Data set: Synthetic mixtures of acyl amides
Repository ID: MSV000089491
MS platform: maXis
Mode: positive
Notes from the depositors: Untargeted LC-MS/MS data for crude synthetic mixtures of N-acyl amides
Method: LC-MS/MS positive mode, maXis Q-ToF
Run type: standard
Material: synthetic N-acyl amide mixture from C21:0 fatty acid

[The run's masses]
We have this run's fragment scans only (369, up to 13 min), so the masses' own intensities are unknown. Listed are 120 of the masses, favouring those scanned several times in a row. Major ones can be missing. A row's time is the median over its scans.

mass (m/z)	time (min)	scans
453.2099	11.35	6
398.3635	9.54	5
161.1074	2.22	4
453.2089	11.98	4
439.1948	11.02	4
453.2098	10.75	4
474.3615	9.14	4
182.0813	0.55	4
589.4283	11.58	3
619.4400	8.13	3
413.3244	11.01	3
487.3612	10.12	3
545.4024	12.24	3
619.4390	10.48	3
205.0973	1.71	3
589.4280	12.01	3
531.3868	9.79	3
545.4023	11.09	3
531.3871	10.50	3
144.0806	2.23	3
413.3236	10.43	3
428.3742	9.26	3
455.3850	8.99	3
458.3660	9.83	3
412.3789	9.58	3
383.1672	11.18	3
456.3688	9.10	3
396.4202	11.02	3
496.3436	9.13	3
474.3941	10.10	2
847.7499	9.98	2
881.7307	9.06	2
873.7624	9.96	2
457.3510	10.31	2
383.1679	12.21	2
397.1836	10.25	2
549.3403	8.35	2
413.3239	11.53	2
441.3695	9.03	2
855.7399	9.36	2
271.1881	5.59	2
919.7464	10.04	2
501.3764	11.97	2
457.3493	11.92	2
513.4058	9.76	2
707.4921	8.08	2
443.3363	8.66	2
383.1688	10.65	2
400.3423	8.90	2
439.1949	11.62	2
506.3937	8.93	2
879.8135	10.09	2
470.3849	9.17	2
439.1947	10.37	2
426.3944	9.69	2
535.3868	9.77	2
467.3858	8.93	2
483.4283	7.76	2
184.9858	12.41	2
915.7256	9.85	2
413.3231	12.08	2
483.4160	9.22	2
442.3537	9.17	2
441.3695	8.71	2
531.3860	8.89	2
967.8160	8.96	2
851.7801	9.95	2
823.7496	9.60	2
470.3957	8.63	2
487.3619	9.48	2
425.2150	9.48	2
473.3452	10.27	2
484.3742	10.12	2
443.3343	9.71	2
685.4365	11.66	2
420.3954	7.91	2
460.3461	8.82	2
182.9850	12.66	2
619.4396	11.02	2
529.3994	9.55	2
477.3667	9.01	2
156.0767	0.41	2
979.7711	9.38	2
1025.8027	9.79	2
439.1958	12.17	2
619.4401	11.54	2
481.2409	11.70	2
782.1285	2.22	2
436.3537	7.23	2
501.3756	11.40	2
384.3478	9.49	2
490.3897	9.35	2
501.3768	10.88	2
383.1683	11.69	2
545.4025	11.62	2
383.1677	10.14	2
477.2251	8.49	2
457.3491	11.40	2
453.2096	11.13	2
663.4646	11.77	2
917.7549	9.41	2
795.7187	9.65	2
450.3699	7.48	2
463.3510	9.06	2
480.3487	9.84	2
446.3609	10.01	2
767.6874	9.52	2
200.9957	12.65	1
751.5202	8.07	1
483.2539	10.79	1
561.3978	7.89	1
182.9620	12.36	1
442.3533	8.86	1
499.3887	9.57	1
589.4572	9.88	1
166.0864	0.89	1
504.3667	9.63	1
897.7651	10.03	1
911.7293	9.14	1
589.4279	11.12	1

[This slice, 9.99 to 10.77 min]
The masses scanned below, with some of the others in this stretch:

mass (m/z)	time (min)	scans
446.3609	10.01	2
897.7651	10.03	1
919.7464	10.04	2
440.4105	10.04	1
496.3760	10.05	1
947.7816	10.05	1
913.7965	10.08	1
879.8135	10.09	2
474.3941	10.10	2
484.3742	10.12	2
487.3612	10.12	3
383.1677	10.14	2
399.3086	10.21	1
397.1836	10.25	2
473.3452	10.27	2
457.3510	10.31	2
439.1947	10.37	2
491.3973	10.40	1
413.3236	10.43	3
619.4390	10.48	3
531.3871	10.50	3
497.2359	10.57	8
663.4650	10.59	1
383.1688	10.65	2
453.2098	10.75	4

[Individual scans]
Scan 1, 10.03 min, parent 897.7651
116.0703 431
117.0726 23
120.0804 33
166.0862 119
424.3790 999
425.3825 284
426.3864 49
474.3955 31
Small ions: 166.0862 C9H12NO2+, 116.0703 C5H10NO2+.

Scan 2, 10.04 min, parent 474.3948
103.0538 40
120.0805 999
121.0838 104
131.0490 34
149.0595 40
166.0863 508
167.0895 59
The ion is C30H52NO3+. Likely class: Carboxylic acids and derivatives.
Annotated peaks:
166.0863: C9H12NO2+
120.0805: C8H10N+

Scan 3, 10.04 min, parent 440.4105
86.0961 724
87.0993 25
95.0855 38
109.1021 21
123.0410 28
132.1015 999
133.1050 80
The ion is C27H54NO3+. Likely class: Carboxylic acids and derivatives.
Annotated peaks:
132.1015: C6H14NO2+
86.0961: C5H12N+

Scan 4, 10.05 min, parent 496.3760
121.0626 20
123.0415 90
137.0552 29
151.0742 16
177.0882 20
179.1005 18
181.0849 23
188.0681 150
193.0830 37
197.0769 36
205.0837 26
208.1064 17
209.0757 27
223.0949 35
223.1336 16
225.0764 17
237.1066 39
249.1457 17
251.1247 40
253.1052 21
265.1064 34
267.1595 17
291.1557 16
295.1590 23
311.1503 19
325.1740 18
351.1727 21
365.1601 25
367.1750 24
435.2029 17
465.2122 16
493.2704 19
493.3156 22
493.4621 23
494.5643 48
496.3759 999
The ion is C30H51NNaO3+. This ion alone may not settle the call.

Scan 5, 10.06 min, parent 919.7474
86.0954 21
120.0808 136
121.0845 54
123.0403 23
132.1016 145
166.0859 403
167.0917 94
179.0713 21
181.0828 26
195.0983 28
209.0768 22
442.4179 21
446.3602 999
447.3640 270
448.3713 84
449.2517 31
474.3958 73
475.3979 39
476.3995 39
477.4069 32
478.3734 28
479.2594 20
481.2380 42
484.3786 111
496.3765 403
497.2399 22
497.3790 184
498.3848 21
Small ions: 132.1016 C6H14NO2+, 120.0808 C8H10N+.

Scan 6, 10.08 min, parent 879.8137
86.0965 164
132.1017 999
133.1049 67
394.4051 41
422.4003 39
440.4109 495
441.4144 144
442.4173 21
The ion is C54H107N2O6+. Likely class: Carboxylic acids and derivatives.
Annotated peaks:
440.4109: C27H54NO3+
394.4051: C26H52NO+
132.1017: C6H14NO2+
86.0965: C5H12N+
Structure candidates for C27H53NO3 [2M+H]+, most likely first:
2-(henicosanoylamino)-4-methylpentanoic acid, CCCCCCCCCCCCCCCCCCCCC(=O)NC(CC(C)C)C(=O)O (in silico), p=0.19
2-(henicosanoylamino)-3-methylpentanoic acid, CCCCCCCCCCCCCCCCCCCCC(=O)NC(C(=O)O)C(C)CC (in silico), p=0.03
other, p=0.78

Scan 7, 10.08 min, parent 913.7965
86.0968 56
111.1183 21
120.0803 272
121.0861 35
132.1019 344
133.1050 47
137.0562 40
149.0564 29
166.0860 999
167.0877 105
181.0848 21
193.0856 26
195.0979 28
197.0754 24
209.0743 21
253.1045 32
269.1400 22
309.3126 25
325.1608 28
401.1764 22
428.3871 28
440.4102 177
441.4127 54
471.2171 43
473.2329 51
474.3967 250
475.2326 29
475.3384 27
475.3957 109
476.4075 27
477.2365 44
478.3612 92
Ion formula probably C56H102N6NaO2+. This ion alone may not settle the call.
Annotated peaks:
475.3957: C26H52N4NaO2+
474.3967: C33H50N2+•
166.0860: C9H12NO2+
132.1019: C6H14NO2+
120.0803: C8H10N+
86.0968: C5H12N+

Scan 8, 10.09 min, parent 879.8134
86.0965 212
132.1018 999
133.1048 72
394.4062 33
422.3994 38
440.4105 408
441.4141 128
The ion is C54H107N2O6+. Likely class: Carboxylic acids and derivatives.
Annotated peaks:
440.4105: C27H54NO3+
132.1018: C6H14NO2+
86.0965: C5H12N+
Structure candidates for C27H53NO3 [2M+H]+, most likely first:
2-(henicosanoylamino)-4-methylpentanoic acid, CCCCCCCCCCCCCCCCCCCCC(=O)NC(CC(C)C)C(=O)O (in silico), p=0.19
2-(henicosanoylamino)-3-methylpentanoic acid, CCCCCCCCCCCCCCCCCCCCC(=O)NC(C(=O)O)C(C)CC (in silico), p=0.03
other, p=0.78

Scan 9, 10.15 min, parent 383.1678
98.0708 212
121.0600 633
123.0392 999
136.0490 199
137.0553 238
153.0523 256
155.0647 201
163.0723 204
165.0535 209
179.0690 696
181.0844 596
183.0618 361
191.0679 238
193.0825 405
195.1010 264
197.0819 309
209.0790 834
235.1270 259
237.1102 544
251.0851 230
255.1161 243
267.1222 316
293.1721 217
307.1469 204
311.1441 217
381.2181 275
Ion formula probably C17H28NaO8+. A better scan would help confirm this.

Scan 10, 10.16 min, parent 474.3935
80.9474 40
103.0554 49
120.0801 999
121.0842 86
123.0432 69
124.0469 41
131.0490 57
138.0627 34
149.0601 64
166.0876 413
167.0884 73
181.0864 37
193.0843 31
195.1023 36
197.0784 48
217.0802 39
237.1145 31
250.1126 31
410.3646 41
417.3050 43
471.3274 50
C30H51NO3, seen as [M+H]+. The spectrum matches Phe-C21:0, CCCCCCCCCCCCCCCCCCCCC(=O)NC(Cc1ccccc1)C(=O)O (MSI level 2). Branching and double-bond position are not determined by this spectrum.
Annotated peaks:
149.0601: C9H9O2+
131.0490: C9H7O+
120.0801: C8H10N+

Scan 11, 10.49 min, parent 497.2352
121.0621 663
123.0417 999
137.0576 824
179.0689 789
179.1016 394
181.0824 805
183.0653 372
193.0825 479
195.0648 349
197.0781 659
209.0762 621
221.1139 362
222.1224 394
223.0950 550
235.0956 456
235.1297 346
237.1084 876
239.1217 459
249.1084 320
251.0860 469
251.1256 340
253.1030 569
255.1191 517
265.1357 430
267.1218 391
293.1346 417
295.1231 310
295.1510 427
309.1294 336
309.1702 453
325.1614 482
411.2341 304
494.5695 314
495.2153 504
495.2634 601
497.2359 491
Likely formula C23H38O10 ([M+Na]+, ion C23H38NaO10+). A better scan would help confirm this.
Annotated peaks:
497.2359: C23H38NaO10+ precursor
411.2341: C20H36NaO7+
325.1614: C15H26NaO6+
309.1702: C17H25O5+
309.1294: C14H22NaO6+
295.1510: C14H24NaO5+
293.1346: C14H22NaO5+
267.1218: C14H19O5+
255.1191: C11H20NaO5+
251.1256: C12H20NaO4+
251.0860: C20H11+
249.1084: C12H18NaO4+
237.1084: C11H18NaO4+
235.1297: C12H20NaO3+
235.0956: C13H15O4+
221.1139: C11H18NaO3+
197.0781: C8H14NaO4+
195.0648: C10H11O4+
193.0825: C9H14NaO3+
183.0653: C9H11O4+
181.0824: C8H14NaO3+
137.0576: C6H10NaO2+
121.0621: C6H10NaO+

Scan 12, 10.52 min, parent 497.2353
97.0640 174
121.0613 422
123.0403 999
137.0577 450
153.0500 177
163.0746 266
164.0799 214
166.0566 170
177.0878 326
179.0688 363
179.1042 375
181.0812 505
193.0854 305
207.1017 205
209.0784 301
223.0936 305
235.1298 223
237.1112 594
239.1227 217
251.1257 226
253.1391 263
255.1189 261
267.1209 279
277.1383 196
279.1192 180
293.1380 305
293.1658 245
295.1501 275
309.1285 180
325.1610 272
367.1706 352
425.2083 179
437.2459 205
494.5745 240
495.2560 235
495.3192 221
Ion formula probably C23H38NaO10+. A better scan would help confirm this.

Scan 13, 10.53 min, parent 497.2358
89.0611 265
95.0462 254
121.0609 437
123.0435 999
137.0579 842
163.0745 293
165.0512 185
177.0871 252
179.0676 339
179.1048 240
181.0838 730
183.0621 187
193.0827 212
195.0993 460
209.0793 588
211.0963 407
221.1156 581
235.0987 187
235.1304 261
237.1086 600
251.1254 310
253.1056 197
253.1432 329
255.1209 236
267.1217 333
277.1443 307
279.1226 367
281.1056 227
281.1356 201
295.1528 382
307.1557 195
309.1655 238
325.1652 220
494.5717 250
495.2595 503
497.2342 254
Ion formula probably C23H38NaO10+.
Annotated peaks:
497.2342: C23H38NaO10+ precursor
325.1652: C17H25O6+
295.1528: C16H23O5+
281.1356: C13H22NaO5+
279.1226: C15H19O5+
267.1217: C14H19O5+
253.1432: C14H21O4+
251.1254: C12H20NaO4+
237.1086: C11H18NaO4+
235.1304: C12H20NaO3+
211.0963: C11H15O4+
195.0993: C9H16NaO3+
193.0827: C9H14NaO3+
183.0621: C7H12NaO4+
181.0838: C8H14NaO3+
179.1048: C9H16NaO2+
179.0676: C8H12NaO3+
165.0512: C7H10NaO3+
163.0745: C10H11O2+
137.0579: C6H10NaO2+
95.0462: C4H8NaO+

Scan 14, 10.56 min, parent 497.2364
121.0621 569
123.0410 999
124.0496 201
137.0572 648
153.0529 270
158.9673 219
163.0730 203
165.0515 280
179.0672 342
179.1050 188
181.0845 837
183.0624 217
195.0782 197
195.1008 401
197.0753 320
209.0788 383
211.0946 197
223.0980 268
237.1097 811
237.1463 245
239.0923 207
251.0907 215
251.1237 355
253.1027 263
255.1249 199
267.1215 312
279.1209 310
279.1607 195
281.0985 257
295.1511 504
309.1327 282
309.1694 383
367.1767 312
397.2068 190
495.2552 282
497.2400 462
Ion formula probably C23H38NaO10+.
Annotated peaks:
497.2400: C23H38NaO10+ precursor
397.2068: C17H33O10+
309.1694: C17H25O5+
309.1327: C16H21O6+
295.1511: C14H24NaO5+
281.0985: C12H18NaO6+
279.1209: C13H20NaO5+
267.1215: C14H19O5+
251.0907: C13H15O5+
237.1463: C12H22NaO3+
237.1097: C11H18NaO4+
211.0946: C9H16NaO4+
209.0788: C9H14NaO4+
195.1008: C11H15O3+
183.0624: C7H12NaO4+
179.0672: C8H12NaO3+
165.0515: C7H10NaO3+
163.0730: C8H12NaO2+
153.0529: C6H10NaO3+
137.0572: C6H10NaO2+
121.0621: C6H10NaO+

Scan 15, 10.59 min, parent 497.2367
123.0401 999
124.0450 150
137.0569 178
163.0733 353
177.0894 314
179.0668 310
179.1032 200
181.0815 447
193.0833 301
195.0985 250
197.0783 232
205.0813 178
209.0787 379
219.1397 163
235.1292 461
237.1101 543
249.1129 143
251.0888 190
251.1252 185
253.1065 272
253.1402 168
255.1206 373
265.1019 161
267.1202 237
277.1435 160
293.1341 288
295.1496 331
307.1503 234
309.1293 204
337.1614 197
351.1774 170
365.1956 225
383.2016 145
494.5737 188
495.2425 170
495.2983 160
Likely formula C23H38O10 ([M+Na]+, ion C23H38NaO10+). A better scan would help confirm this.
Annotated peaks:
365.1956: C20H29O6+
351.1774: C17H28NaO6+
337.1614: C16H26NaO6+
309.1293: C14H22NaO6+
307.1503: C15H24NaO5+
277.1435: C16H21O4+
267.1202: C12H20NaO5+
255.1206: C11H20NaO5+
253.1402: C12H22NaO4+
253.1065: C13H17O5+
251.1252: C12H20NaO4+
251.0888: C11H16NaO5+
237.1101: C11H18NaO4+
235.1292: C12H20NaO3+
209.0787: C9H14NaO4+
197.0783: C8H14NaO4+
195.0985: C9H16NaO3+
193.0833: C9H14NaO3+
179.1032: C9H16NaO2+
179.0668: C8H12NaO3+
163.0733: C8H12NaO2+
137.0569: C6H10NaO2+

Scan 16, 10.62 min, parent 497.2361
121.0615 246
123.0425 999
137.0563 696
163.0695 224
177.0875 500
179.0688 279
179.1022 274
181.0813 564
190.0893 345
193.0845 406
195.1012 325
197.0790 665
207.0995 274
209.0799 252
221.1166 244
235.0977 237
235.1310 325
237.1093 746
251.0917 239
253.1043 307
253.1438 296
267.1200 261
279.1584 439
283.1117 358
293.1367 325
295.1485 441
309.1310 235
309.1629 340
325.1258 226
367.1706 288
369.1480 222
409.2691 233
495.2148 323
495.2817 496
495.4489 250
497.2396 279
The ion is C23H38NaO10+. A better scan would help confirm this.

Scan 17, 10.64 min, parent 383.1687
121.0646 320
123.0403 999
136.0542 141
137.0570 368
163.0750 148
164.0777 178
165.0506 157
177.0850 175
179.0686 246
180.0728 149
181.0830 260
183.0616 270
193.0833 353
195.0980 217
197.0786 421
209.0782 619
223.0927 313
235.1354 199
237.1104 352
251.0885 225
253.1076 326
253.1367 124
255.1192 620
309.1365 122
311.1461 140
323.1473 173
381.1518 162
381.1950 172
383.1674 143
Likely formula C17H28O8 ([M+Na]+, ion C17H28NaO8+).
Annotated peaks:
383.1674: C17H28NaO8+ precursor
323.1473: C17H23O6+
311.1461: C14H24NaO6+
255.1192: C11H20NaO5+
253.1076: C13H17O5+
251.0885: C11H16NaO5+
237.1104: C11H18NaO4+
209.0782: C9H14NaO4+
197.0786: C8H14NaO4+
195.0980: C9H16NaO3+
193.0833: C9H14NaO3+
183.0616: C7H12NaO4+
181.0830: C8H14NaO3+
163.0750: C10H11O2+
137.0570: C6H10NaO2+
121.0646: C8H9O+

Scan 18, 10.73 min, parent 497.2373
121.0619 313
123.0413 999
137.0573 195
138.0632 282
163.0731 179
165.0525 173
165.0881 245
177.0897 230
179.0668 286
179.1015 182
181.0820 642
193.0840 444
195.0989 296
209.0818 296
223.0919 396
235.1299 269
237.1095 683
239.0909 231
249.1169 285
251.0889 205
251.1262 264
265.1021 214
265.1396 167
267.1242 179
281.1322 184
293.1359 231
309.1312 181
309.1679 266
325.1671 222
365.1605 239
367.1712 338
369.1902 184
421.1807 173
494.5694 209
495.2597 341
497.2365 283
Ion formula probably C23H38NaO10+.
Annotated peaks:
497.2365: C23H38NaO10+ precursor
369.1902: C19H29O7+
367.1712: C17H28NaO7+
309.1679: C15H26NaO5+
309.1312: C14H22NaO6+
293.1359: C14H22NaO5+
265.1396: C13H22NaO4+
251.0889: C11H16NaO5+
239.0909: C12H15O5+
237.1095: C11H18NaO4+
235.1299: C12H20NaO3+
195.0989: C9H16NaO3+
193.0840: C9H14NaO3+
179.0668: C8H12NaO3+
165.0881: C8H14NaO2+
165.0525: C7H10NaO3+
163.0731: C8H12NaO2+
137.0573: C6H10NaO2+
121.0619: C6H10NaO+

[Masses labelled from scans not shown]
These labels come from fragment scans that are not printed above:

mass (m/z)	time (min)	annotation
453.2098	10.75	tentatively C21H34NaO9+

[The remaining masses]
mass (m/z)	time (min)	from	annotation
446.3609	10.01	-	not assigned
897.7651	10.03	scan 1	not assigned
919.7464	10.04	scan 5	not assigned
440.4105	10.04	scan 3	C27H54NO3+
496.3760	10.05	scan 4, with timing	probably [M+Na]+ of the molecule that gives 474.3941 (putatively Phe-C21:0 or an isomer)
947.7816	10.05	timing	probably [2M+H]+ of the molecule that gives 474.3941 (putatively Phe-C21:0 or an isomer)
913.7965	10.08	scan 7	tentatively C56H102N6NaO2+
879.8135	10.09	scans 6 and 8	C54H107N2O6+
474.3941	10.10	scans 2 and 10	putatively Phe-C21:0 or an isomer, C30H51NO3 [M+H]+
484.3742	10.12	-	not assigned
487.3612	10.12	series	probably a PEG-type polymer or detergent, in a series 44.026 Da apart in neutral mass
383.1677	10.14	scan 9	tentatively C17H28NaO8+
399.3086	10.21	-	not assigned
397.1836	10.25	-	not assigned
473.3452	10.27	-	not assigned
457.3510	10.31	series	probably a PEG-type polymer or detergent, in a series 44.026 Da apart in neutral mass
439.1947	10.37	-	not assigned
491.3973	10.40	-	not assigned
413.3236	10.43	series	probably a PEG-type polymer or detergent, in a series 44.026 Da apart in neutral mass
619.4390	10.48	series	probably a PEG-type polymer or detergent, in a series 44.026 Da apart in neutral mass
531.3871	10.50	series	probably a PEG-type polymer or detergent, in a series 44.026 Da apart in neutral mass
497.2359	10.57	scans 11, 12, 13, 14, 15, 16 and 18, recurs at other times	probably C23H38O10 [M+Na]+ (perhaps background, or a peak's tail)
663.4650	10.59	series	probably a PEG-type polymer or detergent, in a series 44.026 Da apart in neutral mass
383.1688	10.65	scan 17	probably C17H28O8 [M+Na]+

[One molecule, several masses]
- At 10.10 min, 3 masses probably come from one molecule, putatively Phe-C21:0 or an isomer (C30H51NO3): 474.3941 [M+H]+, 496.3760 [M+Na]+ and 947.7816 [2M+H]+.